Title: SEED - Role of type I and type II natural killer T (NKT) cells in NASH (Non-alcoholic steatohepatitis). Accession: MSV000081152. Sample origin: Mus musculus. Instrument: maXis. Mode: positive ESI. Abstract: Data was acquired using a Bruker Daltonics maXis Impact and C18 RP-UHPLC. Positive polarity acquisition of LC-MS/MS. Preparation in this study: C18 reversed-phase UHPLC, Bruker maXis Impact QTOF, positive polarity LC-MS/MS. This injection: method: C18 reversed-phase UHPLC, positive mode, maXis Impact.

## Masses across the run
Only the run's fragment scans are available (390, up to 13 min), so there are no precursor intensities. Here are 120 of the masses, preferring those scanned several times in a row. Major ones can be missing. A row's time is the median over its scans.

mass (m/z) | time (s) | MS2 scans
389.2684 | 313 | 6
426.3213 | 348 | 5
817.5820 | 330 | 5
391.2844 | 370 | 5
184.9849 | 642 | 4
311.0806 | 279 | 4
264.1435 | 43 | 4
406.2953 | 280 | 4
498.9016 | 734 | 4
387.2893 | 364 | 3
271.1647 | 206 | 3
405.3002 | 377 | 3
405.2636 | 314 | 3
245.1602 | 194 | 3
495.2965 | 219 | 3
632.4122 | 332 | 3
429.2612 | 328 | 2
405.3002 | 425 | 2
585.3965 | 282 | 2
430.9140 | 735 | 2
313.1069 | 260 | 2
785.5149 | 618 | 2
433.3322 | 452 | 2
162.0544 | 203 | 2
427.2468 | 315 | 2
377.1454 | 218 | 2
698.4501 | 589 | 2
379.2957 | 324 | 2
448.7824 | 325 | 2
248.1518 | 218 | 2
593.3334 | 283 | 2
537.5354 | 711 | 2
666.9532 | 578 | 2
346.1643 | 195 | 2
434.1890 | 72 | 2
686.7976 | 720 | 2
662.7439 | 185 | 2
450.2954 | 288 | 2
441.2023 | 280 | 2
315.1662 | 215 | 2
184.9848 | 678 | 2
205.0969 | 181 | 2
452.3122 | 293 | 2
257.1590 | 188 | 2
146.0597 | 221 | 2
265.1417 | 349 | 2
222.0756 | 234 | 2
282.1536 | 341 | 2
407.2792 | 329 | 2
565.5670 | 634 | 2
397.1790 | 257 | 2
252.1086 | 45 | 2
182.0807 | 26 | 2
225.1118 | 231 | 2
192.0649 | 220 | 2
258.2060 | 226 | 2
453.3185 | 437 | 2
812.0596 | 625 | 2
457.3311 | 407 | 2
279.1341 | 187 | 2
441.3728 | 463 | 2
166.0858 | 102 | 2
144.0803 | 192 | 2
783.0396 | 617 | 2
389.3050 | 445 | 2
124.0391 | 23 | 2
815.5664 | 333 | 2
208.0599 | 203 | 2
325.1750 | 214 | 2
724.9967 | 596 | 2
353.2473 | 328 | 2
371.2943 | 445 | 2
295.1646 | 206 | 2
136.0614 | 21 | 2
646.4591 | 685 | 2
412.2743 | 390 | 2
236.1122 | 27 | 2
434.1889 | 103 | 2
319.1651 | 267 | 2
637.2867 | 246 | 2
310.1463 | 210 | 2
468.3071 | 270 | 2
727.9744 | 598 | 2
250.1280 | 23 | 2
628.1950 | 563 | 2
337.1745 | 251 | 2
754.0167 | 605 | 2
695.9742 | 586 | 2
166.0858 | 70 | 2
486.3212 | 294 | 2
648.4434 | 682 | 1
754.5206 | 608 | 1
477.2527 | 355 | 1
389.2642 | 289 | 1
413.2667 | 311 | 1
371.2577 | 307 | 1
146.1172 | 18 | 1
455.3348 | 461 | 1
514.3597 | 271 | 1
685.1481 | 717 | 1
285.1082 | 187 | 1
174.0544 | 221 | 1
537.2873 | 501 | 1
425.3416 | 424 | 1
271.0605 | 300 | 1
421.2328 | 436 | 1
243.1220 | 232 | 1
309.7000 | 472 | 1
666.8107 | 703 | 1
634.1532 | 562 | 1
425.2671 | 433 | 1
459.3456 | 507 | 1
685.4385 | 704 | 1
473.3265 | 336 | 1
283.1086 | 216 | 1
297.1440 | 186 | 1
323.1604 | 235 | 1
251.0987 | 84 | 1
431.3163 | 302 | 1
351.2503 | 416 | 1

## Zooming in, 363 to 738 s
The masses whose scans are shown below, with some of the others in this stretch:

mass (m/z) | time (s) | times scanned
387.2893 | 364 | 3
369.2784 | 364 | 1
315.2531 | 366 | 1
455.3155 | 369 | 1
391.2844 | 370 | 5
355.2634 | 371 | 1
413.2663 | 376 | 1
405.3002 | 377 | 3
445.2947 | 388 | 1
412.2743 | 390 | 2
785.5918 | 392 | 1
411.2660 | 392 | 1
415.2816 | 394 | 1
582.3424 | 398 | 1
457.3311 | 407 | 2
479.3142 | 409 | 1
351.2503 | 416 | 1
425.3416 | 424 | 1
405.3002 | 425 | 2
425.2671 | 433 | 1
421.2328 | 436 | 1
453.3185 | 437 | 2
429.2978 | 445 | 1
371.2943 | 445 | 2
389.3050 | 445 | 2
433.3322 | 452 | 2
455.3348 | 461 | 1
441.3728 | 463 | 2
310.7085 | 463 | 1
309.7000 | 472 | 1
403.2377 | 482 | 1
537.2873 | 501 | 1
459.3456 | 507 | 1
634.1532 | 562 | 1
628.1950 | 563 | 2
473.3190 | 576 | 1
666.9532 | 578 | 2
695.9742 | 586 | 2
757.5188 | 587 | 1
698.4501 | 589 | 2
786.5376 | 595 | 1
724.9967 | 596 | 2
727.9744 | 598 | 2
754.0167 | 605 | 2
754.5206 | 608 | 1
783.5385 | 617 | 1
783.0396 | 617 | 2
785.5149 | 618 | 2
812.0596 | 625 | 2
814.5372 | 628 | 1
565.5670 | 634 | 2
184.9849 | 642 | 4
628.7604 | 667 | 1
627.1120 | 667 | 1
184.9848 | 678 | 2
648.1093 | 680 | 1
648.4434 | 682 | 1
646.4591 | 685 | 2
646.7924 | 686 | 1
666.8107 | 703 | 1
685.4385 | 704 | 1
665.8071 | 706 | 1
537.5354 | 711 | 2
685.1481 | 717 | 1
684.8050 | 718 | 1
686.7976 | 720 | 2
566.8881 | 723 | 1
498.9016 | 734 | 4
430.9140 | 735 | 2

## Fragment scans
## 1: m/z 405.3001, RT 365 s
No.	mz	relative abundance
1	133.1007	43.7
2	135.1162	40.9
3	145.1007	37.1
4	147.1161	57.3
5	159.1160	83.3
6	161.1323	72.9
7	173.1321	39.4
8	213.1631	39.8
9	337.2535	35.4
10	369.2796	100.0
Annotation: Likely formula C25H40O4 ([M+H]+, ion C25H41O4+). Likely class: Steroids and steroid derivatives.
Peak assignments:
133.1007 C10H13+
135.1162 C10H15+
145.1007 C11H13+
147.1161 C11H15+
159.1160 C12H15+
161.1323 C12H17+
173.1321 C13H17+
213.1631 C16H21+
337.2535 C24H33O+
369.2796 C25H37O2+ loss of 2 H2O
Chance of each structure for C25H40O4 [M+H]+:
COC(=O)CCC(C)C1CCC2C3C(=O)CC4CC(O)CCC4(C)C3CCC12C, p=0.24
COC(=O)CCC(C)C1CCC2C3CC(=O)C4CC(O)CCC4(C)C3CCC12C, p=0.08
none of these, p=0.68

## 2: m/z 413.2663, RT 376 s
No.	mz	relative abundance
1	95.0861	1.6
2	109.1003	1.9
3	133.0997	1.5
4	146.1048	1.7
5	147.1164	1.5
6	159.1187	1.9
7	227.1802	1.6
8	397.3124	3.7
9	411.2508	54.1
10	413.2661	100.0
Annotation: Tentative composition C24H38NaO4+. A better scan would help confirm this.

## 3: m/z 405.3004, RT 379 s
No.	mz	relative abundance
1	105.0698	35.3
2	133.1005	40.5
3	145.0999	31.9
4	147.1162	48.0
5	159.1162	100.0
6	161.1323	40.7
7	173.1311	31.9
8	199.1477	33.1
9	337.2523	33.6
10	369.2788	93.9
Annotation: Likely formula C25H40O4 ([M+H]+, ion C25H41O4+). Likely class: Steroids and steroid derivatives.
Peak assignments:
105.0698 C8H9+
133.1005 C10H13+
145.0999 C11H13+
147.1162 C11H15+
159.1162 C12H15+
161.1323 C12H17+
173.1311 C13H17+
199.1477 C15H19+
337.2523 C24H33O+
369.2788 C25H37O2+ loss of 2 H2O
Chance of each structure for C25H40O4 [M+H]+:
COC(=O)CCC(C)C1CCC2C3C(=O)CC4CC(O)CCC4(C)C3CCC12C, p=0.24
COC(=O)CCC(C)C1CCC2C3CC(=O)C4CC(O)CCC4(C)C3CCC12C, p=0.08
none of these, p=0.68

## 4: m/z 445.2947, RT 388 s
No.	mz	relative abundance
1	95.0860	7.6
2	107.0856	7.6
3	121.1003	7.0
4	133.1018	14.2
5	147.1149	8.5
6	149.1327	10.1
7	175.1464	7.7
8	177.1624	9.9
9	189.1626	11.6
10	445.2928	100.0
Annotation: Ion formula C27H41O5+; adduct and structure open.
Peak assignments:
95.0860 C7H11+
107.0856 C8H11+
121.1003 C9H13+
133.1018 C10H13+
149.1327 C11H17+
177.1624 C13H21+
189.1626 C14H21+
445.2928 C27H41O5+ (precursor)

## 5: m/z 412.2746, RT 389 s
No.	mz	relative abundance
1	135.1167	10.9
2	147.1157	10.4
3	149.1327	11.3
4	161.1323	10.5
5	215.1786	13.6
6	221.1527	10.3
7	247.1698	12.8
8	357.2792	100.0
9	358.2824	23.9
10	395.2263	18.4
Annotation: Small ions: 161.1323 C12H17+, 149.1327 C11H17+, 147.1157 C11H15+, 135.1167 C10H15+.

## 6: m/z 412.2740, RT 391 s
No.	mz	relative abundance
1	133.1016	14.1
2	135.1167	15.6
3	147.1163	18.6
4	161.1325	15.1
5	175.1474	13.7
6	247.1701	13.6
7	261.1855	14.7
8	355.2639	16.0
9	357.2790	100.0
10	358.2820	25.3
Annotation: Small ions: 161.1325 C12H17+, 147.1163 C11H15+, 135.1167 C10H15+, 133.1016 C10H13+.

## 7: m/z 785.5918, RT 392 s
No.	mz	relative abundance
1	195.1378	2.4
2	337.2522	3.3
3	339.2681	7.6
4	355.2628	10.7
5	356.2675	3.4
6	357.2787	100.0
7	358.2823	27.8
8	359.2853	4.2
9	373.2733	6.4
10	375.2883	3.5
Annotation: Ion formula C48H81O8+; adduct and structure open. Likely class: Steroids and steroid derivatives.
Peak assignments:
339.2681 C24H35O+
355.2628 C24H35O2+
357.2787 C24H37O2+
373.2733 C24H37O3+

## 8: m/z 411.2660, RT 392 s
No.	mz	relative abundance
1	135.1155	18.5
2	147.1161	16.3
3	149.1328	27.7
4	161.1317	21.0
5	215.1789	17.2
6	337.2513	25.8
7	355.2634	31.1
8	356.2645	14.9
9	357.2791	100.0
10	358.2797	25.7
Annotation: Small ions: 161.1317 C12H17+, 149.1328 C11H17+, 147.1161 C11H15+.

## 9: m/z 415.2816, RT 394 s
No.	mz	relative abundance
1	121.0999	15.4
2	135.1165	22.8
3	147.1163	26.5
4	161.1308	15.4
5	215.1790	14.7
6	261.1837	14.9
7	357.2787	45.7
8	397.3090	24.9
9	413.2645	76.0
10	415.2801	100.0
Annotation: Ion formula C24H40NaO4+; adduct and structure open.

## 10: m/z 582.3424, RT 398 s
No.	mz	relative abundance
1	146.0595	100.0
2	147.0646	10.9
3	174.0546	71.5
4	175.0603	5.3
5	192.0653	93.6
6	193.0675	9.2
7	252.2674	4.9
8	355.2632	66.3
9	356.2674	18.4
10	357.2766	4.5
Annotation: Likely formula C34H47NO7 ([M+H]+, ion C34H48NO7+). A better scan would help confirm this.
Peak assignments:
146.0595 C9H8NO+
174.0546 C10H8NO2+
192.0653 C10H10NO3+
252.2674 C17H34N+
355.2632 C24H35O2+
357.2766 C24H37O2+
Chance of each structure for C34H47NO7 [M+H]+:
CC(CCC(=O)O)C1CCC2C3C(O)CC4CC(OC(=O)CC5C(=O)Nc6ccccc65)CCC4(C)C3CC(O)C12C (in silico), p=0.18
none of these, p=0.82

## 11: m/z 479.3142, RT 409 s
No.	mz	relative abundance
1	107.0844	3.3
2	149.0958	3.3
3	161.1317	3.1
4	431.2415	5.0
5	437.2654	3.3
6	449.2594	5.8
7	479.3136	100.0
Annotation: Likely formula C29H44O4 ([M+Na]+, ion C29H44NaO4+). This ion alone may not settle the call.
Peak assignments:
107.0844 C8H11+
149.0958 C10H13O+
161.1317 C12H17+
437.2654 C26H38NaO4+ loss of C3H6
479.3136 C29H44NaO4+ (precursor)

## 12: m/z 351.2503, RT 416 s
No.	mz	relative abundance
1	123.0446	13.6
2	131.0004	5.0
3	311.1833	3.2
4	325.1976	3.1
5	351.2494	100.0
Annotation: Tentative composition C19H36NaO4+. This ion alone may not settle the call.
Peak assignments:
123.0446 C7H7O2+
351.2494 C19H36NaO4+ (precursor)

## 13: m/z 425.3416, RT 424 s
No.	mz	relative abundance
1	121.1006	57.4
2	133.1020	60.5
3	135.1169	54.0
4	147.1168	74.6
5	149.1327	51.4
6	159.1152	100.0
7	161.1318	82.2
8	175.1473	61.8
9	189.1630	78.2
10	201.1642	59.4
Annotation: Small ions: 161.1318 C12H17+, 149.1327 C11H17+, 147.1168 C11H15+, 135.1169 C10H15+, 121.1006 C9H13+.

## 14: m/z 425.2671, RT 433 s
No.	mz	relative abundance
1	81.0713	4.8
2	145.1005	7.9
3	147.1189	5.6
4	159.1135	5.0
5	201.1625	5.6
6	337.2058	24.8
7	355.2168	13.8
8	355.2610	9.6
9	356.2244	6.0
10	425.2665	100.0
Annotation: Tentative composition C25H38NaO4+. This ion alone may not settle the call.

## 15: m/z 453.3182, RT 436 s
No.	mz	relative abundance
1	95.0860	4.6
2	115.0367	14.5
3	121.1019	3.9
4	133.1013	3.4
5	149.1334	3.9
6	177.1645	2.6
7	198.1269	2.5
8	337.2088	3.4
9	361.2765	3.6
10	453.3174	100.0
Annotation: Likely formula C24H46O6 ([M+Na]+, ion C24H46NaO6+). A better scan would help confirm this.
Peak assignments:
95.0860 C7H11+
115.0367 C3H8NaO3+
133.1013 C10H13+
453.3174 C24H46NaO6+ (precursor)

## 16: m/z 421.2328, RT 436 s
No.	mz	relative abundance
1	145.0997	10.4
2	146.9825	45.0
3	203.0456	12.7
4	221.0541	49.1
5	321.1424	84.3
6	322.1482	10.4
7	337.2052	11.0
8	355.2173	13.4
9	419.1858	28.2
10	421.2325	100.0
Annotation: Ion formula C18H39NaO7P+; adduct and structure open. A better scan would help confirm this.

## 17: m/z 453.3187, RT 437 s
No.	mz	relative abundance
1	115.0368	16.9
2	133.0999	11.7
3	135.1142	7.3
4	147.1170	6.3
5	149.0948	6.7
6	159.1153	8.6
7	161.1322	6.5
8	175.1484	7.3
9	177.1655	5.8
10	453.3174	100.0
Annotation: Likely formula C24H46O6 ([M+Na]+, ion C24H46NaO6+). A better scan would help confirm this.
Peak assignments:
115.0368 C3H8NaO3+
133.0999 C10H13+
147.1170 C11H15+
149.0948 C10H13O+
161.1322 C12H17+
175.1484 C13H19+
453.3174 C24H46NaO6+ (precursor)

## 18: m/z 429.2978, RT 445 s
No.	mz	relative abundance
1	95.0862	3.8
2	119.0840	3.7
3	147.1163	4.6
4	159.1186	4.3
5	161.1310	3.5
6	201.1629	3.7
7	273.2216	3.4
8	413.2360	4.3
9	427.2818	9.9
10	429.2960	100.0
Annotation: Small ions: 147.1163 C11H15+, 95.0862 C7H11+.

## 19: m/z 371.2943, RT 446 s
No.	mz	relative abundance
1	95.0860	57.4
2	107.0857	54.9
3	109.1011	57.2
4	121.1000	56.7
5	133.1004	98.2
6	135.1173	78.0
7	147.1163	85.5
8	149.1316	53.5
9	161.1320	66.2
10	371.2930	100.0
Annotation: Ion formula C25H39O2+; adduct and structure open. Likely class: Steroids and steroid derivatives.
Peak assignments:
95.0860 C7H11+
107.0857 C8H11+
109.1011 C8H13+
121.1000 C9H13+
133.1004 C10H13+
135.1173 C10H15+
147.1163 C11H15+
149.1316 C11H17+
161.1320 C12H17+
371.2930 C25H39O2+ (precursor)

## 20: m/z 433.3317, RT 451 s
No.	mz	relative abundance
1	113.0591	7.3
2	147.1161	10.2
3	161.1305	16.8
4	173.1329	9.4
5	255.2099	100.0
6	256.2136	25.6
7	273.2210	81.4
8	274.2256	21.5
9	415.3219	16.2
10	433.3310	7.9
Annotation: Ion formula C27H45O4+; adduct and structure open.
Peak assignments:
113.0591 C6H9O2+
147.1161 C11H15+
173.1329 C13H17+
255.2099 C19H27+
273.2210 C19H29O+
415.3219 C27H43O3+ loss of H2O
433.3310 C27H45O4+ (precursor)

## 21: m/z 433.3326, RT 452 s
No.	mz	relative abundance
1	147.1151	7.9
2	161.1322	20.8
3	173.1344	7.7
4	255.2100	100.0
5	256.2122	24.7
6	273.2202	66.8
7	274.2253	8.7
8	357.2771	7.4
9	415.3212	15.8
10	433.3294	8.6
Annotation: Neutral losses: H2O to 415.3212. Ranked ion formulas (unconfirmed): C27H45O4+ 0.85. Under C27H45O4+: assigned ions: 415.3212 C27H43O3+, 357.2771 C24H37O2+, 273.2202 C19H29O+, 255.2100 C19H27+, 161.1322 C12H17+.

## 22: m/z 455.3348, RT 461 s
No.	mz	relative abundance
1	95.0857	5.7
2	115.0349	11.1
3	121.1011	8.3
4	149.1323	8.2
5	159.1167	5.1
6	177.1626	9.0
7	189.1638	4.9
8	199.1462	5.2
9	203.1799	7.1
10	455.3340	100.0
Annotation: Likely formula C24H48O6 ([M+Na]+, ion C24H48NaO6+). A better scan would help confirm this.
Peak assignments:
95.0857 C7H11+
121.1011 C9H13+
149.1323 C11H17+
159.1167 C12H15+
177.1626 C13H21+
189.1638 C14H21+
203.1799 C15H23+
455.3340 C24H48NaO6+ (precursor)

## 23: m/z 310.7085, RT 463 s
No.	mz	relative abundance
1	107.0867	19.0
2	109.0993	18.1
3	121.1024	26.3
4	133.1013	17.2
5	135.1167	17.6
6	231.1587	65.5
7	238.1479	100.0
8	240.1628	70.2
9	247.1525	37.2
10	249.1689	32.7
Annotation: Unassigned.

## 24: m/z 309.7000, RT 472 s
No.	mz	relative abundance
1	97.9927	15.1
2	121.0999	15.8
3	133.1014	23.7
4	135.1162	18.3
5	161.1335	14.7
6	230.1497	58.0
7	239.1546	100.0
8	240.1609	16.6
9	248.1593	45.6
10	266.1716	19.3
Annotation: No annotation.

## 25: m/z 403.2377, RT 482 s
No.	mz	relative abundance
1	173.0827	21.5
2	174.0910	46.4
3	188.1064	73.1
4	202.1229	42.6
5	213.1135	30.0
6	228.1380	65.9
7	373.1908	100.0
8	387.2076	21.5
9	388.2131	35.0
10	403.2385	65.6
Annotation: Ranked ion formulas (unconfirmed): C26H31N2O2+ 0.82. Under C26H31N2O2+: fragments: 387.2076 C25H27N2O2+, 373.1908 C24H25N2O2+, 228.1380 C15H18NO+, 202.1229 C13H16NO+, 188.1064 C12H14NO+, 174.0910 C11H12NO+.

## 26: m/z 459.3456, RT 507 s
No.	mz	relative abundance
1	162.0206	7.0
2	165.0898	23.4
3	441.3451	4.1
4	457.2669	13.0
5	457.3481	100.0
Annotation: Tentative composition C29H47O4+. The call may need more than this one scan. Some main peaks are unassigned, so the spectrum may be mixed.

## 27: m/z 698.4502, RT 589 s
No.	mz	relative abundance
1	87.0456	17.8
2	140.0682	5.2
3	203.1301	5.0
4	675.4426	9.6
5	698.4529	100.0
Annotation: Reads as siloxane background ion. A better scan would help confirm this.

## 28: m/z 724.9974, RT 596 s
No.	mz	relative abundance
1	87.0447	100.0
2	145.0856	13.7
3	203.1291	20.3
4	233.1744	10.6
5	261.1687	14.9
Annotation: Small ions: 145.0856 C7H13O3+, 87.0447 C4H7O2+.

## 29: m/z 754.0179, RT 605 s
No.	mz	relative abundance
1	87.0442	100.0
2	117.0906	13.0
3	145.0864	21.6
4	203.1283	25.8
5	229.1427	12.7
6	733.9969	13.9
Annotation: Small ions: 145.0864 C7H13O3+, 87.0442 C4H7O2+.

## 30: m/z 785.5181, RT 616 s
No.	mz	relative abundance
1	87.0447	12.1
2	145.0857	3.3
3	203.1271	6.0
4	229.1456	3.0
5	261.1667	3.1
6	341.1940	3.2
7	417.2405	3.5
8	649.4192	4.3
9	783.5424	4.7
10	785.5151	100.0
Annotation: Small ions: 145.0857 C7H13O3+, 87.0447 C4H7O2+.

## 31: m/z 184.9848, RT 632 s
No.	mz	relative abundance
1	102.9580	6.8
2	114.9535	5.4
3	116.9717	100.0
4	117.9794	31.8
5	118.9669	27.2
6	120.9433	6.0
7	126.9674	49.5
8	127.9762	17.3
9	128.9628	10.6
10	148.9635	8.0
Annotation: Reads as inorganic or metal-containing ion.

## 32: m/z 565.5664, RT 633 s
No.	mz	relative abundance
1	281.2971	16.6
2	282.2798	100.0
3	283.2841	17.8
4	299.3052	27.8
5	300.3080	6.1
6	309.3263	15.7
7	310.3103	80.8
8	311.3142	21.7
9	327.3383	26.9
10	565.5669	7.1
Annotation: Tentative composition C36H73N2O2+. The call may need more than this one scan.
Peak assignments:
282.2798 C18H36NO+
299.3052 C18H39N2O+
309.3263 C20H41N2+
310.3103 C20H40NO+
565.5669 C36H73N2O2+ (precursor)
Chance of each structure for C36H72N2O2 [M+H]+:
N-[2-(hexadecanoylamino)ethyl]octadecanamide, CCCCCCCCCCCCCCCCCC(=O)NCCNC(=O)CCCCCCCCCCCCCCC, p=0.11
CCCCCCCCCCCCCCCC(=O)NCCN(CC)C(=O)CCCCCCCCCCCCCCC (in silico), p=0.05
none of these, p=0.84

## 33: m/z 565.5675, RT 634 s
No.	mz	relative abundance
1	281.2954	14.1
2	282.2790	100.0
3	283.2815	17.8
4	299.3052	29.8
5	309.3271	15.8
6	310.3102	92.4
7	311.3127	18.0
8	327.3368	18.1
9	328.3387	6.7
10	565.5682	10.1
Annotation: [M+H]+ of C36H72N2O2; probably N-[2-(hexadecanoylamino)ethyl]octadecanamide, CCCCCCCCCCCCCCCCCC(=O)NCCNC(=O)CCCCCCCCCCCCCCC or a near isomer. Likely class: Fatty Acyls.
Peak assignments:
281.2954 C18H37N2+
282.2790 C18H36NO+
299.3052 C18H39N2O+
309.3271 C20H41N2+
310.3102 C20H40NO+
327.3368 C20H43N2O+
565.5682 C36H73N2O2+ (precursor)

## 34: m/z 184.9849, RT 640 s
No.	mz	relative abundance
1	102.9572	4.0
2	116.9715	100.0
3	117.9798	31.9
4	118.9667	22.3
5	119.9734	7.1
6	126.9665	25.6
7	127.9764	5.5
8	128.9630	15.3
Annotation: Reads as inorganic or metal-containing ion.

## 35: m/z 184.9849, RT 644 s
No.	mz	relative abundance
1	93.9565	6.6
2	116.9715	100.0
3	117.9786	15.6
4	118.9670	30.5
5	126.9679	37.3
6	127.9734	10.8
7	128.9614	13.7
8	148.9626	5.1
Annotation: Reads as inorganic or metal-containing ion.

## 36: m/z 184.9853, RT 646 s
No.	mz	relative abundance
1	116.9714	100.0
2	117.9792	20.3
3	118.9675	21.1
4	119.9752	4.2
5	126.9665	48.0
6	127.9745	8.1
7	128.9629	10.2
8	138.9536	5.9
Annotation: Reads as inorganic or metal-containing ion.

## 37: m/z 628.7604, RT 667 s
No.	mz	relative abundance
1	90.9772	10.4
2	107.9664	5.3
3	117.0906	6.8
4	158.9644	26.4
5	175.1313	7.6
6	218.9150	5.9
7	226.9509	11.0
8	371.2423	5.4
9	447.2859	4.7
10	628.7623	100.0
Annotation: Reads as inorganic or metal-containing ion.

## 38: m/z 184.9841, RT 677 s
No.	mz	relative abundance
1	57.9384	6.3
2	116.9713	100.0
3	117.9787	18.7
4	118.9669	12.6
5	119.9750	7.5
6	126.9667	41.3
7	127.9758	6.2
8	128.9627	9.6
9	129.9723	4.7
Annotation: Reads as inorganic or metal-containing ion.

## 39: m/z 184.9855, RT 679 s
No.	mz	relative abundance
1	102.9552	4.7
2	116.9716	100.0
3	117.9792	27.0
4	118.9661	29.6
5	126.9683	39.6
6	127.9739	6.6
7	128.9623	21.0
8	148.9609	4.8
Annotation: Reads as inorganic or metal-containing ion.

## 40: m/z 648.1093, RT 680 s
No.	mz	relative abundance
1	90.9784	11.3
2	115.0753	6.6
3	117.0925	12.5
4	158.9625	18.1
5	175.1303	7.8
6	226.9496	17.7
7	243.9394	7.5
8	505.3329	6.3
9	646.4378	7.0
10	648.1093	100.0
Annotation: Reads as inorganic or metal-containing ion.

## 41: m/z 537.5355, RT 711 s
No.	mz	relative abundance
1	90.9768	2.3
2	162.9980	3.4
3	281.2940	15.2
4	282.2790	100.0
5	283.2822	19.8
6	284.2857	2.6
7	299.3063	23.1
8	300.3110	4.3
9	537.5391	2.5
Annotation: Tentatively N-[2-(hexadecanoylamino)ethyl]hexadecanamide, CCCCCCCCCCCCCCCC(=O)NCCNC(=O)CCCCCCCCCCCCCCC or a related isomer (C34H68N2O2, [M+H]+). Likely class: Fatty Acyls.
Peak assignments:
281.2940 C18H37N2+
282.2790 C18H36NO+
299.3063 C18H39N2O+
537.5391 C34H69N2O2+ (precursor)

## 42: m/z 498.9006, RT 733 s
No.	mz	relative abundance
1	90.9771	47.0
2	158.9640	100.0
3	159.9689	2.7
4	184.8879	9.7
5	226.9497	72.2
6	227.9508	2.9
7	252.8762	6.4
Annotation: Reads as salt cluster ion.

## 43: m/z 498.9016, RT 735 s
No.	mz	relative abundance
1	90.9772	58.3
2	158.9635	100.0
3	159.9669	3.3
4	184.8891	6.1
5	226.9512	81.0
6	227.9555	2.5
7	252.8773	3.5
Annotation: Reads as salt cluster ion.

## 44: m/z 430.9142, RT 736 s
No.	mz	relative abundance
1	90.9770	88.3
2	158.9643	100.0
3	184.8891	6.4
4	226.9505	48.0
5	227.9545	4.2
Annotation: Reads as salt cluster ion.

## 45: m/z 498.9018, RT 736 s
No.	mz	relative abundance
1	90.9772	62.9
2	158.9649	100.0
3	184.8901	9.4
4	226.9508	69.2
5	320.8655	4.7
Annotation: Reads as salt cluster ion.

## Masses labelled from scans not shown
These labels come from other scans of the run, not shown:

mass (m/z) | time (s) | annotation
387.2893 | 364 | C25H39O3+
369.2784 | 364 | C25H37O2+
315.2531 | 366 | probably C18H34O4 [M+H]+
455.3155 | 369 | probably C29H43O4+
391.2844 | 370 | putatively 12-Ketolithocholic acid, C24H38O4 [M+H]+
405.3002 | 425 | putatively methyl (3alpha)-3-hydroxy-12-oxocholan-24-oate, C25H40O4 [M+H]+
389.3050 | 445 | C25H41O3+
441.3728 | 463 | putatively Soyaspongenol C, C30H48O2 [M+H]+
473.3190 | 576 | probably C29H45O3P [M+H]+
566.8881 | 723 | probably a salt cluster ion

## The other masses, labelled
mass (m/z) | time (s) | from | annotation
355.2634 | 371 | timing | probably [M+H-2H2O]+ of the molecule that gives 391.2844 (putatively 12-Ketolithocholic acid)
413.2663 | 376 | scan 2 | tentatively C24H38NaO4+
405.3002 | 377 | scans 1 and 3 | probably C25H40O4 [M+H]+
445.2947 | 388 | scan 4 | C27H41O5+
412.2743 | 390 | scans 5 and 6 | unlabelled
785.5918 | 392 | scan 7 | C48H81O8+
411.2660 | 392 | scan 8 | unlabelled
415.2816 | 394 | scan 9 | probably C24H40NaO4+
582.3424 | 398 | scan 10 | probably C34H47NO7 [M+H]+
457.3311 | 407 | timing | probably [M+H]+ of the molecule that gives 479.3142 (C29H44O4)
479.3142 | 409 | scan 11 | probably C29H44O4 [M+Na]+
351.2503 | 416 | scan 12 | tentatively C19H36NaO4+
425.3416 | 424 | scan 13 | unlabelled
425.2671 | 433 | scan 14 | tentatively C25H38NaO4+
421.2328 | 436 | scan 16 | probably C18H39NaO7P+
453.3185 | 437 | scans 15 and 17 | probably C24H46O6 [M+Na]+
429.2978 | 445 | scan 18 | unlabelled
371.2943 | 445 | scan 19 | C25H39O2+
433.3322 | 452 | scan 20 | C27H45O4+
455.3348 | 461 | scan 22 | probably C24H48O6 [M+Na]+
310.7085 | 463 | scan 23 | unlabelled
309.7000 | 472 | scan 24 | unlabelled
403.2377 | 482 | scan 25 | unlabelled
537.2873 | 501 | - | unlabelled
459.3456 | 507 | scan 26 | tentatively C29H47O4+ (the spectrum may be mixed)
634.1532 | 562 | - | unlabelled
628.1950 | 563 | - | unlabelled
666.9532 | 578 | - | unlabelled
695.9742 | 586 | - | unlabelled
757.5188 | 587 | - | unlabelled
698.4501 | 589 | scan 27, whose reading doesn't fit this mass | unlabelled
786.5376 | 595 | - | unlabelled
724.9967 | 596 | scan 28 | unlabelled
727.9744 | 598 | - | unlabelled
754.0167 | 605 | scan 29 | unlabelled
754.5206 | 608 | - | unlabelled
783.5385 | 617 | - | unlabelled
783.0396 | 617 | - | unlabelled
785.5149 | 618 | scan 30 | unlabelled
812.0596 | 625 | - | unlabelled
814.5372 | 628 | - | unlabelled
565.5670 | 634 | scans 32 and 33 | likely N-[2-(hexadecanoylamino)ethyl]octadecanamide or an isomer, C36H72N2O2 [M+H]+, usually a lab contaminant
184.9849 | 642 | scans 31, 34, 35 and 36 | probably an inorganic or metal-containing ion
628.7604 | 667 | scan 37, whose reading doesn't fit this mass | unlabelled
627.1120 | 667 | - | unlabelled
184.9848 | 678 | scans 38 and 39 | probably an inorganic or metal-containing ion
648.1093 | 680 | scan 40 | probably an inorganic or metal-containing ion
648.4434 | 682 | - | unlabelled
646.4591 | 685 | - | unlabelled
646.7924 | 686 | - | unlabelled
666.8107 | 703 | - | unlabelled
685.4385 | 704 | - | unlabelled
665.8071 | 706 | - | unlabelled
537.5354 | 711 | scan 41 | tentatively N-[2-(hexadecanoylamino)ethyl]hexadecanamide or an isomer, C34H68N2O2 [M+H]+, usually a lab contaminant
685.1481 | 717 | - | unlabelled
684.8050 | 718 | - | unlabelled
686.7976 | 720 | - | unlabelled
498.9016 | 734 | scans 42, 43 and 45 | probably a salt cluster ion
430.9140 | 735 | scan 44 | probably a salt cluster ion

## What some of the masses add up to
- At 370 s, 2 masses probably come from one molecule, putatively 12-Ketolithocholic acid (C24H38O4): 391.2844 [M+H]+ and 355.2634 [M+H-2H2O]+.
- At 409 s, 2 masses probably come from one molecule, C29H44O4: 479.3142 [M+Na]+ and 457.3311 [M+H]+.